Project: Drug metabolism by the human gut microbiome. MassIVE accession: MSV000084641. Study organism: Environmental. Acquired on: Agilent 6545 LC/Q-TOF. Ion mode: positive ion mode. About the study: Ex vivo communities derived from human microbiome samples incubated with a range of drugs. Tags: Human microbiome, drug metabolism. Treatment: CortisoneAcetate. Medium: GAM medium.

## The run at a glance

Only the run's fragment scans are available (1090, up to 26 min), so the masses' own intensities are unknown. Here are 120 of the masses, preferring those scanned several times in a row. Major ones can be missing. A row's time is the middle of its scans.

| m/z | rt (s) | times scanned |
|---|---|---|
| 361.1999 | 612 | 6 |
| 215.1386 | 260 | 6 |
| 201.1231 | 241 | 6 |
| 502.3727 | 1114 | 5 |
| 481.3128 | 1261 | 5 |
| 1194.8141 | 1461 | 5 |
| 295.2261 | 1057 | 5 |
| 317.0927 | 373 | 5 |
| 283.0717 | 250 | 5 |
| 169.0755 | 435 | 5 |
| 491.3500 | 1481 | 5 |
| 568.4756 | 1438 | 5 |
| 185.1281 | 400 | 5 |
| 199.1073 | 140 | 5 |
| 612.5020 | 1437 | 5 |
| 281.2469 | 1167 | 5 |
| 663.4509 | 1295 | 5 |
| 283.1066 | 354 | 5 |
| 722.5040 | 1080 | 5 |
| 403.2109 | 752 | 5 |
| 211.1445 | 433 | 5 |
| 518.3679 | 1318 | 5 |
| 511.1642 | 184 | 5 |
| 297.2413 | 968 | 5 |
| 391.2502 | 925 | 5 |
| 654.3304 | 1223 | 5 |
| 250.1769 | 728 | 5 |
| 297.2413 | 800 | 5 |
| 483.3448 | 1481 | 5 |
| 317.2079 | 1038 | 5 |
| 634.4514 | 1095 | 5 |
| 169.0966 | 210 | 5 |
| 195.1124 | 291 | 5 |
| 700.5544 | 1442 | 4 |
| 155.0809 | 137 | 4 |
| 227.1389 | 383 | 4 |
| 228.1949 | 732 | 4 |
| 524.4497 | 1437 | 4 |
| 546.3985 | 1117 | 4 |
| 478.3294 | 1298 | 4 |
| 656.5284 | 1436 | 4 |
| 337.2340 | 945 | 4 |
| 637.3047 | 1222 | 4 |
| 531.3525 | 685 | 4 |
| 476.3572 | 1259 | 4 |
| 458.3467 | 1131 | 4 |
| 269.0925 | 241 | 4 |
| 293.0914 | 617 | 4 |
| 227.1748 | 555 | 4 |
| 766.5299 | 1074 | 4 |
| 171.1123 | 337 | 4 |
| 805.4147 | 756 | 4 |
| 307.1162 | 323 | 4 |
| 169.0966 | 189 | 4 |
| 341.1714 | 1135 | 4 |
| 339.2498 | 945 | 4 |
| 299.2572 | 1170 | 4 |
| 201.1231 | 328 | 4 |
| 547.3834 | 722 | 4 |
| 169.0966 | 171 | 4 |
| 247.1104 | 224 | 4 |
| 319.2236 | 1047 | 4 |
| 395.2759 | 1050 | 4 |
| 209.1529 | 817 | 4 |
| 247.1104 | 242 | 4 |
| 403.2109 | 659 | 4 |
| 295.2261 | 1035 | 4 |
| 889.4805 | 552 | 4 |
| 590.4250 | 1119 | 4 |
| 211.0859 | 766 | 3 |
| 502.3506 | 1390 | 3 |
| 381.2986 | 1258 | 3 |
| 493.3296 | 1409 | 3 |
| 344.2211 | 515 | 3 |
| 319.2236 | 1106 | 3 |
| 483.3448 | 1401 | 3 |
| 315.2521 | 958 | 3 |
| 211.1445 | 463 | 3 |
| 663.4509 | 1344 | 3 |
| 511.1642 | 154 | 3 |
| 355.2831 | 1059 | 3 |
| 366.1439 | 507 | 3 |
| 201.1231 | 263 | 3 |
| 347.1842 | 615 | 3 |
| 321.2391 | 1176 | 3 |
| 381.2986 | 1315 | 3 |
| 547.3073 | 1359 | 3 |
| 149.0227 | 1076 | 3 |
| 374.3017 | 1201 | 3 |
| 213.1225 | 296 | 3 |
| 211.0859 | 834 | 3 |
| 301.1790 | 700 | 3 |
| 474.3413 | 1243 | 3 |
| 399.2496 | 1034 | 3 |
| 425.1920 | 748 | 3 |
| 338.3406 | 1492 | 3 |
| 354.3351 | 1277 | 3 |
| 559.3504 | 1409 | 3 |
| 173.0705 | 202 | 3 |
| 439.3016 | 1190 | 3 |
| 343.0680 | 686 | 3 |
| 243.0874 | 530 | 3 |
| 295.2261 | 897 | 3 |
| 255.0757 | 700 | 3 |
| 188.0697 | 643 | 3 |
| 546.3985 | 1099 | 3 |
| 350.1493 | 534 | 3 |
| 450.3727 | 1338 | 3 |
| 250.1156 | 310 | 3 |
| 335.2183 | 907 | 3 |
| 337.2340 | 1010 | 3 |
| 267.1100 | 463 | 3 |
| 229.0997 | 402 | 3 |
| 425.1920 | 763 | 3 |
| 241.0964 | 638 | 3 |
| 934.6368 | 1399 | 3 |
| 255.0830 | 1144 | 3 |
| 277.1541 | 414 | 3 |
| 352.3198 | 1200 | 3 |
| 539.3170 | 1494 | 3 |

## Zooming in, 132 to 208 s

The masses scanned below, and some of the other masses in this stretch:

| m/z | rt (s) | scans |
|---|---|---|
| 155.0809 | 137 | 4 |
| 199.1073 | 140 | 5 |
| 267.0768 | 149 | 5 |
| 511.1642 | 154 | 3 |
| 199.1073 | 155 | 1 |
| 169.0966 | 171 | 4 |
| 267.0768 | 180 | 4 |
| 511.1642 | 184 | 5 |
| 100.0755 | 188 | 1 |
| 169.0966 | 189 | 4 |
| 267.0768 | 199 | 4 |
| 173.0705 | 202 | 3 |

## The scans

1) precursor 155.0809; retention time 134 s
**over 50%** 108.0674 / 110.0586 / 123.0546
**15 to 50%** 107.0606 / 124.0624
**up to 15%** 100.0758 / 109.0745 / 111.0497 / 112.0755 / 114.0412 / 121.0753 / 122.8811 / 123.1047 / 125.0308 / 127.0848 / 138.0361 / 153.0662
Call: Likely formula C7H10N2O2 ([M+H]+, ion C7H11N2O2+).
Fragment ions:
  m/z 107.0606 C6H7N2+ loss of CH4O2
  m/z 108.0674 C6H8N2+•
  m/z 109.0745 C6H9N2+ loss of CH2O2
  m/z 110.0586 C6H8NO+ loss of CH3NO
  m/z 112.0755 C6H10NO+ loss of HNCO
  m/z 123.0546 C6H7N2O+ loss of CH4O
  m/z 124.0624 C6H8N2O+•
  m/z 127.0848 C6H11N2O+ loss of CO
Chance of each structure for C7H10N2O2 [M+H]+:
  5-(methoxymethyl)-2-methyl-1-oxidopyrazin-1-ium, COCc1c[n+]([O-])c(C)cn1 15%
  none of these 85%

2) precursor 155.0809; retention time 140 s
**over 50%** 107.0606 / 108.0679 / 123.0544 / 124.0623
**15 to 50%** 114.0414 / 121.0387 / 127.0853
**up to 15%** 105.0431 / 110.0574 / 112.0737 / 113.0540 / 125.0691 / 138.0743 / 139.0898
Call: Level 3: C7H10N2O2 | [M+H]+ | COCc1c[n+]([O-])c(C)cn1 or isomer.
Fragment ions:
  m/z 107.0606 C6H7N2+ loss of CH4O2
  m/z 108.0679 C6H8N2+•
  m/z 123.0544 C6H7N2O+ loss of CH4O
  m/z 124.0623 C6H8N2O+•
  m/z 125.0691 C6H9N2O+ loss of CH2O

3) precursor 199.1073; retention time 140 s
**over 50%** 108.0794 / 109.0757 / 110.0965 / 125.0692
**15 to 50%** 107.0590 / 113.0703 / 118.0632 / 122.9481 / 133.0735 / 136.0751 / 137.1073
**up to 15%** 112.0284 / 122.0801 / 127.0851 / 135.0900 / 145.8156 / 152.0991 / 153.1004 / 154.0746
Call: Likely formula C9H14N2O3 ([M+H]+, ion C9H15N2O3+).
Fragment ions:
  m/z 107.0590 C6H7N2+ loss of C3H8O3
  m/z 108.0794 C7H10N+ loss of C2H5NO3
  m/z 109.0757 C6H9N2+ loss of C3H6O3
  m/z 110.0965 C7H12N+ loss of C2H3NO3
  m/z 113.0703 C5H9N2O+ loss of C4H6O2
  m/z 122.0801 C4H12NO3+ loss of C5H3N
  m/z 125.0692 C6H9N2O+ loss of C3H6O2
  m/z 135.0900 C8H11N2+ loss of CH2O2 + H2O
  m/z 136.0751 C8H10NO+ loss of CH5NO2
  m/z 137.1073 C8H13N2+ loss of CH2O3
  m/z 153.1004 C8H13N2O+ loss of CH2O2

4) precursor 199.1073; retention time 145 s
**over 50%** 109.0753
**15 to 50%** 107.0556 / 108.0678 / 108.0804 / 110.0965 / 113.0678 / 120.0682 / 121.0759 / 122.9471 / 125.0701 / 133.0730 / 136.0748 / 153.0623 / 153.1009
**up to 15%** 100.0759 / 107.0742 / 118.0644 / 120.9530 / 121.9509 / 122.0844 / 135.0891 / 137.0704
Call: Likely formula C9H14N2O3 ([M+H]+, ion C9H15N2O3+).
Fragment ions:
  m/z 100.0759 C5H10NO+ loss of C4H5NO2
  m/z 108.0678 C6H8N2+•
  m/z 108.0804 C7H10N+ loss of C2H5NO3
  m/z 109.0753 C6H9N2+ loss of C3H6O3
  m/z 110.0965 C7H12N+ loss of C2H3NO3
  m/z 118.0644 C8H8N+
  m/z 120.0682 C7H8N2+•
  m/z 121.0759 C7H9N2+ loss of C2H6O3
  m/z 125.0701 C6H9N2O+ loss of C3H6O2
  m/z 136.0748 C8H10NO+ loss of CH5NO2
  m/z 137.0704 C7H9N2O+ loss of C2H6O2
  m/z 153.1009 C8H13N2O+ loss of CH2O2
Chance of each structure for C9H14N2O3 [M+H]+:
  2-Methyl-3-(2',3',4'-trihydroxybutyl)pyrazine, Cc1nccnc1CC(O)C(O)CO 26%
  O=C1NC(CCO)C(=O)N2CCCC12 4%
  none of these 70%

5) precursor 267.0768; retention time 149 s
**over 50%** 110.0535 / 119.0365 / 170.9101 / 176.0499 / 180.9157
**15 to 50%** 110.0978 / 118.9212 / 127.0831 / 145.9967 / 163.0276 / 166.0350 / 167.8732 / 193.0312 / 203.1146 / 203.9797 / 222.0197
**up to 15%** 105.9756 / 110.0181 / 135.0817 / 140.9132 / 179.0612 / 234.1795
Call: The ion is C10H16N2NaO3S+. This ion alone may not settle the call.

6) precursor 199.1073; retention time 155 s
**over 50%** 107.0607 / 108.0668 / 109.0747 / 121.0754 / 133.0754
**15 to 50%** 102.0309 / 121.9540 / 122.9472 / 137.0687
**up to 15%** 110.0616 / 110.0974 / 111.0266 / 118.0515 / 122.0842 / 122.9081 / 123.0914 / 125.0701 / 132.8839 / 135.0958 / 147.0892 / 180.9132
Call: Likely formula C9H14N2O3 ([M+H]+, ion C9H15N2O3+). Likely class: Diazines.
Fragment ions:
  m/z 107.0607 C6H7N2+ loss of C3H8O3
  m/z 108.0668 C6H8N2+•
  m/z 109.0747 C6H9N2+ loss of C3H6O3
  m/z 121.0754 C7H9N2+ loss of C2H6O3
  m/z 123.0914 C7H11N2+ loss of C2H4O3
  m/z 125.0701 C6H9N2O+ loss of C3H6O2
  m/z 133.0754 C8H9N2+
Chance of each structure for C9H14N2O3 [M+H]+:
  2-Methyl-3-(2',3',4'-trihydroxybutyl)pyrazine, Cc1nccnc1CC(O)C(O)CO 45%
  none of these 55%

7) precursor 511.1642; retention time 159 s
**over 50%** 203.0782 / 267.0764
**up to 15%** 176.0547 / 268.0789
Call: Ion formula probably C20H32N4NaO6S2+.
Fragment ions:
  m/z 203.0782 C9H12N2NaO2+

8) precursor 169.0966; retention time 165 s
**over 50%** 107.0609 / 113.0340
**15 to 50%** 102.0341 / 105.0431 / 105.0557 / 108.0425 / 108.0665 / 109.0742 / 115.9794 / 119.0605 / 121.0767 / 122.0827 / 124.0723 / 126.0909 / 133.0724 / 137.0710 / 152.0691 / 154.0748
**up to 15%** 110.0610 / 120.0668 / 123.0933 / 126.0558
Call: Likely formula C8H12N2O2 ([M+H]+, ion C8H13N2O2+).
Fragment ions:
  m/z 102.0341 C7H4N+
  m/z 105.0431 C6H5N2+
  m/z 105.0557 C7H7N+•
  m/z 107.0609 C6H7N2+ loss of C2H6O2
  m/z 113.0340 C4H5N2O2+ loss of C4H8
  m/z 119.0605 C7H7N2+
  m/z 122.0827 C7H10N2+•
  m/z 126.0909 C7H12NO+ loss of HNCO
  m/z 137.0710 C7H9N2O+ loss of CH4O
  m/z 152.0691 C8H10NO2+ loss of NH3

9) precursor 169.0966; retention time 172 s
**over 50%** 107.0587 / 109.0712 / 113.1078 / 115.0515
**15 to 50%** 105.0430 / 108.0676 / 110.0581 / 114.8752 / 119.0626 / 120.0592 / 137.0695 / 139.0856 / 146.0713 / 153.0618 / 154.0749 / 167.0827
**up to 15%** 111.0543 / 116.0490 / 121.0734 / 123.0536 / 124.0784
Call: Likely formula C8H12N2O2 ([M+H]+, ion C8H13N2O2+).

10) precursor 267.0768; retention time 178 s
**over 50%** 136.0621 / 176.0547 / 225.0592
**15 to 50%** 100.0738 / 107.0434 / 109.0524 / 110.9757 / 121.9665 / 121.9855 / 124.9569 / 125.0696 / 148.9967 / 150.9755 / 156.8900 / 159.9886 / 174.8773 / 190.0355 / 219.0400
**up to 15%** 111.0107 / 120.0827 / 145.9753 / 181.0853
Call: Likely formula C10H16N2O3S ([M+Na]+, ion C10H16N2NaO3S+). This ion alone may not settle the call.
Fragment ions:
  m/z 107.0434 C2H7N2O3+ loss of C8H9NaS
  m/z 109.0524 C6H7NO+•
  m/z 110.9757 C4HNOS+•
  m/z 111.0107 C2H7O3S+ loss of C8H9N2Na
  m/z 120.0827 C5H14NS+ loss of C5H2NNaO3
  m/z 121.9665 C3HNNaOS+ loss of C7H15NO2
  m/z 125.0696 C6H9N2O+ loss of C4H7NaO2S
  m/z 136.0621 C7H8N2O+•
  m/z 176.0547 C7H9N2NaO2+•
  m/z 181.0853 C10H13O3+ loss of H3N2NaS

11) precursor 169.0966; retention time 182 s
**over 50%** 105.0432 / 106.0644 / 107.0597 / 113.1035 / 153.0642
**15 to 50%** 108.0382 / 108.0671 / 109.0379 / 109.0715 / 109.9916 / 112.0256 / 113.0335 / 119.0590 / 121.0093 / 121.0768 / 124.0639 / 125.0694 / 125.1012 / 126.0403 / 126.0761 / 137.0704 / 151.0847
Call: Likely formula C8H12N2O2 ([M+H]+, ion C8H13N2O2+).
Fragment ions:
  m/z 105.0432 C6H5N2+
  m/z 106.0644 C7H8N+ loss of CH5NO2
  m/z 107.0597 C6H7N2+ loss of C2H6O2
  m/z 108.0671 C6H8N2+•
  m/z 109.0379 C5H5N2O+ loss of C3H8O
  m/z 112.0256 C4H4N2O2+•
  m/z 113.0335 C4H5N2O2+ loss of C4H8
  m/z 119.0590 C7H7N2+
  m/z 125.0694 C6H9N2O+ loss of C2H4O
  m/z 137.0704 C7H9N2O+ loss of CH4O
  m/z 151.0847 C8H11N2O+ loss of H2O
  m/z 153.0642 C7H9N2O2+ loss of CH4
Chance of each structure for C8H12N2O2 [M+H]+:
  5-tert-butyl-1,4-dihydropyrazine-2,3-dione, CC(C)(C)c1c[nH]c(=O)c(=O)[nH]1 18%
  none of these 82%

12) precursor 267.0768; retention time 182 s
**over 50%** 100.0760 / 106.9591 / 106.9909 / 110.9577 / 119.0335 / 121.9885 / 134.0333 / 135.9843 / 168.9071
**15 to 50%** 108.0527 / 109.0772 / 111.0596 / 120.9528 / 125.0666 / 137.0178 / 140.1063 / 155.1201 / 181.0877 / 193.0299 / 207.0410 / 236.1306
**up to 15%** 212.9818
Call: The ion is C10H16N2NaO3S+. This ion alone may not settle the call.

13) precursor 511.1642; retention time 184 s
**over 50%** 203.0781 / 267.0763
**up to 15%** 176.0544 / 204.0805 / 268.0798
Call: Ion formula probably C20H32N4NaO6S2+.
Fragment ions:
  m/z 203.0781 C9H12N2NaO2+

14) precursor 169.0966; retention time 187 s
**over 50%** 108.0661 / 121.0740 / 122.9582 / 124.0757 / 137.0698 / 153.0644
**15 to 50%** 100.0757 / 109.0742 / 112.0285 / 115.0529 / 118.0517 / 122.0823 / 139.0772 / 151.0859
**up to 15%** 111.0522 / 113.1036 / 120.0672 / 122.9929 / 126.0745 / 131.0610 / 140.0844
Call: Likely formula C8H12N2O2 ([M+H]+, ion C8H13N2O2+).
Fragment ions:
  m/z 100.0757 C5H10NO+ loss of C3H3NO
  m/z 118.0517 C7H6N2+•
  m/z 120.0672 C7H8N2+•
  m/z 122.0823 C7H10N2+•
  m/z 124.0757 C7H10NO+ loss of CH3NO
  m/z 137.0698 C7H9N2O+ loss of CH4O
  m/z 151.0859 C8H11N2O+ loss of H2O
  m/z 153.0644 C7H9N2O2+ loss of CH4

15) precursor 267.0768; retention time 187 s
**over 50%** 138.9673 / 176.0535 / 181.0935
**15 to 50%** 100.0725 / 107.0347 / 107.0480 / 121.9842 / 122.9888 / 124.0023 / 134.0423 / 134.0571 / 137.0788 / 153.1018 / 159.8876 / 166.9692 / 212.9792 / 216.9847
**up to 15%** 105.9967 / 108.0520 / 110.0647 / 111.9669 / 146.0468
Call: Likely formula C10H16N2O3S ([M+Na]+, ion C10H16N2NaO3S+). This ion alone may not settle the call.
Fragment ions:
  m/z 107.0480 C7H7O+ loss of C3H9N2NaO2S
  m/z 121.9842 C3HNNaO3+ loss of C7H15NS
  m/z 134.0571 C6H9NNaO+ loss of C4H7NO2S
  m/z 146.0468 C8H6N2O+•
  m/z 153.1018 C8H13N2O+ loss of C2H3NaO2S
  m/z 176.0535 C7H9N2NaO2+•
  m/z 181.0935 C7H14N2NaO2+ loss of C3H2OS

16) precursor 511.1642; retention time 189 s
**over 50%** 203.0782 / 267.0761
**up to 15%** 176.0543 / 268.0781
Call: Ion formula probably C20H32N4NaO6S2+.
Fragment ions:
  m/z 203.0782 C9H12N2NaO2+

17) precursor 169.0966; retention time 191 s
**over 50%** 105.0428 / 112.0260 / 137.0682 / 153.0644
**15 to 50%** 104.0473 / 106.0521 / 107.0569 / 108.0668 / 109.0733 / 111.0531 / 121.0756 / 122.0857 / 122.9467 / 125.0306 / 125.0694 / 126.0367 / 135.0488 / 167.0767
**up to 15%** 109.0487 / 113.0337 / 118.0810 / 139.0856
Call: Likely formula C8H12N2O2 ([M+H]+, ion C8H13N2O2+). Some main peaks are unassigned, so the spectrum may be mixed.

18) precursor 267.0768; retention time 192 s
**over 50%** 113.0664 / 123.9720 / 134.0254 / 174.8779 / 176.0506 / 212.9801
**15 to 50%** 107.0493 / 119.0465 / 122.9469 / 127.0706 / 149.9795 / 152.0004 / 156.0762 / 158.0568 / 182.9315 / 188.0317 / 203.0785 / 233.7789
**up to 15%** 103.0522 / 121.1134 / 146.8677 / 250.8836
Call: Likely formula C10H16N2O3S ([M+Na]+, ion C10H16N2NaO3S+). This ion alone may not settle the call.
Fragment ions:
  m/z 107.0493 C7H7O+ loss of C3H9N2NaO2S
  m/z 119.0465 C6H8NaO+ loss of C4H8N2O2S
  m/z 123.9720 C4N2OS+•
  m/z 134.0254 C4H8NO2S+ loss of C6H8NNaO
  m/z 158.0568 C8H9NNaO+ loss of C2H7NO2S
  m/z 203.0785 C9H12N2NaO2+ loss of CH4OS

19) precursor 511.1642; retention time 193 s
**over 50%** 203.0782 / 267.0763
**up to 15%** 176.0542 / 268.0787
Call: Ion formula probably C20H32N4NaO6S2+. Likely class: Carboxylic acids and derivatives.
Fragment ions:
  m/z 203.0782 C9H12N2NaO2+

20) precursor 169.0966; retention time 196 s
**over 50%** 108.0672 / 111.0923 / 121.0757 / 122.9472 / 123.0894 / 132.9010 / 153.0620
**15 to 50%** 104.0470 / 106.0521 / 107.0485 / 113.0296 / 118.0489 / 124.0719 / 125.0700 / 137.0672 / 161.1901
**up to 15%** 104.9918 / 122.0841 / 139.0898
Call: Likely formula C8H12N2O2 ([M+H]+, ion C8H13N2O2+).

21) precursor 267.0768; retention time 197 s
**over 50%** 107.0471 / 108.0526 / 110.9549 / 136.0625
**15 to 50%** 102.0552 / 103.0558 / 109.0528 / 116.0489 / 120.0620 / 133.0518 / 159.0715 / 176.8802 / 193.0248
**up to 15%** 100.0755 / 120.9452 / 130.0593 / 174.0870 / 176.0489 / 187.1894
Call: Ion formula probably C10H16N2NaO3S+. This ion alone may not settle the call.
Fragment ions:
  m/z 100.0755 C5H10NO+ loss of C5H6NNaO2S
  m/z 102.0552 C4H8NO2+ loss of C6H8NNaOS
  m/z 107.0471 C5H8NaO+ loss of C5H8N2O2S
  m/z 109.0528 C6H7NO+•
  m/z 116.0489 C8H6N+
  m/z 133.0518 C8H7NO+•
  m/z 136.0625 C7H8N2O+•
  m/z 174.0870 C9H13NNaO+ loss of CH3NO2S
  m/z 176.0489 C8H11NNaS+ loss of C2H5NO3

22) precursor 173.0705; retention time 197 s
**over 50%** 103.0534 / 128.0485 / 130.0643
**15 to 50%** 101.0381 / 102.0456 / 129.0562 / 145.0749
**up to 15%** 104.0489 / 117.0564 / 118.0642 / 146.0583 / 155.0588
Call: [M+H]+ of C10H8N2O; best candidate, uncertain: quinoline-4-carboxamide, NC(=O)c1ccnc2ccccc12. Likely class: Quinolines and derivatives.
Fragment ions:
  m/z 101.0381 C8H5+ loss of C2H4N2O
  m/z 102.0456 C8H6+•
  m/z 103.0534 C8H7+ loss of C2H2N2O
  m/z 118.0642 C8H8N+ loss of C2HNO
  m/z 128.0485 C9H6N+ loss of CH3NO
  m/z 129.0562 C9H7N+•
  m/z 130.0643 C9H8N+ loss of HNCO
  m/z 145.0749 C9H9N2+ loss of CO
  m/z 146.0583 C9H8NO+ loss of HCN
Chance of each structure for C10H8N2O [M+H]+:
  quinoline-4-carboxamide, NC(=O)c1ccnc2ccccc12 53%
  none of these 47%

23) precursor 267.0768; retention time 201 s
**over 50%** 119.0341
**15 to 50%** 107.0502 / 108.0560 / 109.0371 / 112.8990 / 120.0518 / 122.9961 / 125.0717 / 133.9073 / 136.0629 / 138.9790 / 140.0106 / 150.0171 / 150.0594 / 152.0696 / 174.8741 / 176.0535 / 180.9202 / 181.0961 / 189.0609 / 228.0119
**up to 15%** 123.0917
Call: Ion formula probably C10H16N2NaO3S+. This ion alone may not settle the call.
Fragment ions:
  m/z 108.0560 C7H8O+•
  m/z 109.0371 C3H6N2NaO+ loss of C7H10O2S
  m/z 123.0917 C7H11N2+ loss of C3H5NaO3S
  m/z 136.0629 C7H8N2O+•
  m/z 152.0696 C8H10NO2+ loss of C2H6NNaOS
  m/z 176.0535 C7H9N2NaO2+•
  m/z 181.0961 C9H13N2O2+ loss of CH3NaOS

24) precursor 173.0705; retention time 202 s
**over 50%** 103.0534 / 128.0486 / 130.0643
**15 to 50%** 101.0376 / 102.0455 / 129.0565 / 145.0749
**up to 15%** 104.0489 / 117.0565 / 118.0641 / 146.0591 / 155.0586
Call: [M+H]+ of C10H8N2O; best candidate, uncertain: quinoline-4-carboxamide, NC(=O)c1ccnc2ccccc12. Likely class: Quinolines and derivatives.
Fragment ions:
  m/z 101.0376 C8H5+ loss of C2H4N2O
  m/z 102.0455 C8H6+•
  m/z 103.0534 C8H7+ loss of C2H2N2O
  m/z 118.0641 C8H8N+ loss of C2HNO
  m/z 128.0486 C9H6N+ loss of CH3NO
  m/z 129.0565 C9H7N+•
  m/z 130.0643 C9H8N+ loss of HNCO
  m/z 145.0749 C9H9N2+ loss of CO
  m/z 146.0591 C9H8NO+ loss of HCN
Chance of each structure for C10H8N2O [M+H]+:
  quinoline-4-carboxamide, NC(=O)c1ccnc2ccccc12 53%
  none of these 47%

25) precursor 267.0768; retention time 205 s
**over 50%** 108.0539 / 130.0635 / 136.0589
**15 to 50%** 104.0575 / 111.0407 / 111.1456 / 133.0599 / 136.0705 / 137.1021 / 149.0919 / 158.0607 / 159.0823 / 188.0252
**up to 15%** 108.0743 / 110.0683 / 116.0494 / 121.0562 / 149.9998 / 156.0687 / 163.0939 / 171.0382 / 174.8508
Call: Low-mass fragments fit 116.0494 C8H6N+.

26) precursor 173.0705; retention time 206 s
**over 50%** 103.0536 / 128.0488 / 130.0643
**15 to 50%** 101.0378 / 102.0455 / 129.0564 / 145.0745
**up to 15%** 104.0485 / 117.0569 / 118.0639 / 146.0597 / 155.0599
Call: [M+H]+ of C10H8N2O; best candidate, uncertain: quinoline-4-carboxamide, NC(=O)c1ccnc2ccccc12.
Fragment ions:
  m/z 101.0378 C8H5+ loss of C2H4N2O
  m/z 102.0455 C8H6+•
  m/z 103.0536 C8H7+ loss of C2H2N2O
  m/z 118.0639 C8H8N+ loss of C2HNO
  m/z 128.0488 C9H6N+ loss of CH3NO
  m/z 129.0564 C9H7N+•
  m/z 130.0643 C9H8N+ loss of HNCO
  m/z 145.0745 C9H9N2+ loss of CO
  m/z 146.0597 C9H8NO+ loss of HCN
Chance of each structure for C10H8N2O [M+H]+:
  quinoline-4-carboxamide, NC(=O)c1ccnc2ccccc12 53%
  none of these 47%

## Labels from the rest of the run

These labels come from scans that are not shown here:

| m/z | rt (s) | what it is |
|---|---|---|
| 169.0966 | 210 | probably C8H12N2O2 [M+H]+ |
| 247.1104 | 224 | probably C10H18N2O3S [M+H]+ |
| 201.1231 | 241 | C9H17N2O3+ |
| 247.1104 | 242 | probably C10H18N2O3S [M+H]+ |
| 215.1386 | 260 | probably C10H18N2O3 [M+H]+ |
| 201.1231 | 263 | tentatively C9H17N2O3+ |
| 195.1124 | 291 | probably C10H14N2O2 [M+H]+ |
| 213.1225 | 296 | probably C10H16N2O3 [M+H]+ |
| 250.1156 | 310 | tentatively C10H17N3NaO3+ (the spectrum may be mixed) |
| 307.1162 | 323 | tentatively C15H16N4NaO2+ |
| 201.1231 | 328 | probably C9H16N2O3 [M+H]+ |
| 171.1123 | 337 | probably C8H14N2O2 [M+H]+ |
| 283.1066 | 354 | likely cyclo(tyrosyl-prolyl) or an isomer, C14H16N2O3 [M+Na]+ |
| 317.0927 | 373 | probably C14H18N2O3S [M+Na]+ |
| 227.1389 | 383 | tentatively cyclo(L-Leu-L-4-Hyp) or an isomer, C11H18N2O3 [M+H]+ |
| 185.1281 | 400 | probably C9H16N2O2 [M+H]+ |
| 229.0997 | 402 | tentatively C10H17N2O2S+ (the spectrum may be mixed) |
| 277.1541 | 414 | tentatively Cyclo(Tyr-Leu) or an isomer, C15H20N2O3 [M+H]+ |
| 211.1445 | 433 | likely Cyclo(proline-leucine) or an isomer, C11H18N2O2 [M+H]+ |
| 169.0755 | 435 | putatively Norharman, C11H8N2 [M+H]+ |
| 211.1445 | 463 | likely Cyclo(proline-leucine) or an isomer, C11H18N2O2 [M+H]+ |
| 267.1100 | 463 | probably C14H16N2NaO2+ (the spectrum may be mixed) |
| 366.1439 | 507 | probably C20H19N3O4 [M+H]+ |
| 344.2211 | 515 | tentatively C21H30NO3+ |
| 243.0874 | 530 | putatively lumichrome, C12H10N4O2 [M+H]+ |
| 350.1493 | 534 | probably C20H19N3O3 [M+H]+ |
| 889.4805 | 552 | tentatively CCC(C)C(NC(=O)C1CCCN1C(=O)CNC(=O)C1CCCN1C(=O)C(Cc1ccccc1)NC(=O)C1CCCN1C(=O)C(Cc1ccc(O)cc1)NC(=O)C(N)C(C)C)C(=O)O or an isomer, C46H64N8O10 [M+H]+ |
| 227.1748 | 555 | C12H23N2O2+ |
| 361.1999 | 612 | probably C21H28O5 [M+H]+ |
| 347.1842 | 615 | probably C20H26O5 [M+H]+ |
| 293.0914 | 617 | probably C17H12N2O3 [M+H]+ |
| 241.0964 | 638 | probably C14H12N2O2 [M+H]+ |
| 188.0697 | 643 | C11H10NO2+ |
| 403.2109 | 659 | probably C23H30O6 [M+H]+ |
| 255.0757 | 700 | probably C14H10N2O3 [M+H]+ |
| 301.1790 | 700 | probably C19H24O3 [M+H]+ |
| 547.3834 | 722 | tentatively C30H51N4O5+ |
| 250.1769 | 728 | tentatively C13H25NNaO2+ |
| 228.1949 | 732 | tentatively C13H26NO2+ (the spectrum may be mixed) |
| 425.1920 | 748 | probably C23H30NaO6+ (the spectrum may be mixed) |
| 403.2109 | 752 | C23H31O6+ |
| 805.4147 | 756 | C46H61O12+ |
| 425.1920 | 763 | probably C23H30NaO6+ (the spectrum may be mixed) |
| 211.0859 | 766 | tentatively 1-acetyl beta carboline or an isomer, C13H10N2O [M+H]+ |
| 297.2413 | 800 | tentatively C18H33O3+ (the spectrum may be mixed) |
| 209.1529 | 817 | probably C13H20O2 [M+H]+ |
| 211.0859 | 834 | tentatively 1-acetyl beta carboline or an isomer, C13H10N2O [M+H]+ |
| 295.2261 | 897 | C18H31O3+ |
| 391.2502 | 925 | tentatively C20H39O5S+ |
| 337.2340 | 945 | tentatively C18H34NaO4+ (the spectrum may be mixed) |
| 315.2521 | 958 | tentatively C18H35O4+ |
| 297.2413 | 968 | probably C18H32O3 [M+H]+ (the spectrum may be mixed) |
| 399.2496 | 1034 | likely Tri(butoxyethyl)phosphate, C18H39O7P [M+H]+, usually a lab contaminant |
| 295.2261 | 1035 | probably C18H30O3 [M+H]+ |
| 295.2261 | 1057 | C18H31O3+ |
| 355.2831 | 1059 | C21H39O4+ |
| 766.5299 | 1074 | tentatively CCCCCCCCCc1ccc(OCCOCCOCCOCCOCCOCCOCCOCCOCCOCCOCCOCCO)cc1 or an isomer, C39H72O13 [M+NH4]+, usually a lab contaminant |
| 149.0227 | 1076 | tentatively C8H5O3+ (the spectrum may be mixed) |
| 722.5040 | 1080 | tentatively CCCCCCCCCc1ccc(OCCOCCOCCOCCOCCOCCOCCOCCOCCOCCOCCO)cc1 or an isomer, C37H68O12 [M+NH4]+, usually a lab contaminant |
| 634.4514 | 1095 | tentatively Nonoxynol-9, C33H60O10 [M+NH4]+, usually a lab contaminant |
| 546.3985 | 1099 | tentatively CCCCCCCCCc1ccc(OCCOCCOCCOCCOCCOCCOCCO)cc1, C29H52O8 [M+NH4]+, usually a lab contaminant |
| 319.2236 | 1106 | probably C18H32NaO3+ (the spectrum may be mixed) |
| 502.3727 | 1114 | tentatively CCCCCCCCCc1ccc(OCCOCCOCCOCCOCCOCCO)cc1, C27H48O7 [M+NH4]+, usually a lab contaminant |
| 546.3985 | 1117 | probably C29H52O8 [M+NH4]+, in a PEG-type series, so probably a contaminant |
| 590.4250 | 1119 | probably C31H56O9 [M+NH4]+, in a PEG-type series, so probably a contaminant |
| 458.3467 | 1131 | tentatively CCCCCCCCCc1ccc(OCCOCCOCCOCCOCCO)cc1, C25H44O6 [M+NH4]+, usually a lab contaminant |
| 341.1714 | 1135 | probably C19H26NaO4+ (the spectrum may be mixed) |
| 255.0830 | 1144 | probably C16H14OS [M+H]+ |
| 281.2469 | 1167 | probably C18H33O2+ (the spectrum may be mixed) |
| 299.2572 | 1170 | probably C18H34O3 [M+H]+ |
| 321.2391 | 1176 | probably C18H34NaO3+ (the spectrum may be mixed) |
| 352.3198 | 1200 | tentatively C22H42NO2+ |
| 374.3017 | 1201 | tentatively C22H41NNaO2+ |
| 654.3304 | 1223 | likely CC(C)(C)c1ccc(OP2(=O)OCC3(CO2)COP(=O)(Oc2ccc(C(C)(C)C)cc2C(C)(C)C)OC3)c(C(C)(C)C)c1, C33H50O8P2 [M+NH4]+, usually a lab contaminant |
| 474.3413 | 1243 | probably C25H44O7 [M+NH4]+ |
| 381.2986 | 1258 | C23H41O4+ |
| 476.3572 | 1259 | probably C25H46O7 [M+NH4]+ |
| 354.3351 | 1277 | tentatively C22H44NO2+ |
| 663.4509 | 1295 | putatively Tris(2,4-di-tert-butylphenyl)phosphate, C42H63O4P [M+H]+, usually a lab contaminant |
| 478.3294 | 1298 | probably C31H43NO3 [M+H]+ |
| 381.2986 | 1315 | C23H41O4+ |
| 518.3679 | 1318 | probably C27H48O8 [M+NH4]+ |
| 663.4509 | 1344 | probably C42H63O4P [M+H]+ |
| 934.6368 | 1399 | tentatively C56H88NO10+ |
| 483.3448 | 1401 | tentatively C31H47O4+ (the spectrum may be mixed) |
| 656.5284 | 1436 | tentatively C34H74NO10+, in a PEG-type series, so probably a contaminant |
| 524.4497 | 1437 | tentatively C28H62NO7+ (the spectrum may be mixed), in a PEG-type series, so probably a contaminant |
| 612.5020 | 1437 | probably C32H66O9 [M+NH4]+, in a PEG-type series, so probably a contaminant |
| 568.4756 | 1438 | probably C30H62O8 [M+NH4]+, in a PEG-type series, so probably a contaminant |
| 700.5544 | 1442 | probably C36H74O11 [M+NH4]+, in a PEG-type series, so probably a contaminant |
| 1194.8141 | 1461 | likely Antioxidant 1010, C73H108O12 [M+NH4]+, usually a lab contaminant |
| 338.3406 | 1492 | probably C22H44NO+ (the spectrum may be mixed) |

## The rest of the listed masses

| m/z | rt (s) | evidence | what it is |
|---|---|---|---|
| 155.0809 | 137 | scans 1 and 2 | tentatively COCc1c[n+]([O-])c(C)cn1 or an isomer, C7H10N2O2 [M+H]+ |
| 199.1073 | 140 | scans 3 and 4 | probably C9H14N2O3 [M+H]+ |
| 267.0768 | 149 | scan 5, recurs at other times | probably C10H16N2NaO3S+ (perhaps background, or a peak's tail) |
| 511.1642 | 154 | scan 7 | tentatively C20H32N4NaO6S2+ |
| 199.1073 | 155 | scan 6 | probably C9H14N2O3 [M+H]+ |
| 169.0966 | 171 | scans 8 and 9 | probably C8H12N2O2 [M+H]+ |
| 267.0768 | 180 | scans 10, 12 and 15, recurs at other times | probably C10H16N2O3S [M+Na]+ (perhaps background, or a peak's tail) |
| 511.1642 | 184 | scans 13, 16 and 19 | tentatively C20H32N4NaO6S2+ |
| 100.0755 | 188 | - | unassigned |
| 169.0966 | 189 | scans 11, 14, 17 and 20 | probably C8H12N2O2 [M+H]+ |
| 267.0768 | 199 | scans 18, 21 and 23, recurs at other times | probably C10H16N2O3S [M+Na]+ (perhaps background, or a peak's tail) |
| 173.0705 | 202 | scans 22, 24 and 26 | tentatively quinoline-4-carboxamide, C10H8N2O [M+H]+ |
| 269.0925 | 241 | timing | probably [M+Na]+ of the molecule that gives 247.1104 (C10H18N2O3S) |
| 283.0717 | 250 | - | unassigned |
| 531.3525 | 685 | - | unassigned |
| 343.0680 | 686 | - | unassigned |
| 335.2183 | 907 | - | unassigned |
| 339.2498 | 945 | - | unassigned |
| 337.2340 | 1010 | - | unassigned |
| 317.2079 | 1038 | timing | probably [M+Na]+ of the molecule that gives 295.2261 (C18H30O3) |
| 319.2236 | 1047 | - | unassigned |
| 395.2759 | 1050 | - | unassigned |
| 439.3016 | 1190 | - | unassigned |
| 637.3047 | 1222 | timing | probably [M+H]+ of the molecule that gives 654.3304 (C33H50O8P2), usually a lab contaminant |
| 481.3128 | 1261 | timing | probably [M+Na]+ of the molecule that gives 476.3572 (C25H46O7) |
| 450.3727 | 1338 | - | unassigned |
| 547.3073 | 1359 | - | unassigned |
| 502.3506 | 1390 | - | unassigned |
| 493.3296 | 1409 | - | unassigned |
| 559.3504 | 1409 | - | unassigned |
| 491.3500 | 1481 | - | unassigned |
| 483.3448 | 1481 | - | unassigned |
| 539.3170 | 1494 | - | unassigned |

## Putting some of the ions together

- At 242 s, 2 masses probably come from one molecule, C10H18N2O3S: 247.1104 [M+H]+ and 269.0925 [M+Na]+.
- At 1035 s, 2 masses probably come from one molecule, C18H30O3: 295.2261 [M+H]+ and 317.2079 [M+Na]+.
- At 1223 s, 2 masses probably come from one molecule, likely CC(C)(C)c1ccc(OP2(=O)OCC3(CO2)COP(=O)(Oc2ccc(C(C)(C)C)cc2C(C)(C)C)OC3)c(C(C)(C)C)c1 (C33H50O8P2), usually a lab contaminant: 654.3304 [M+NH4]+ and 637.3047 [M+H]+.
- At 1259 s, 2 masses probably come from one molecule, C25H46O7: 476.3572 [M+NH4]+ and 481.3128 [M+Na]+.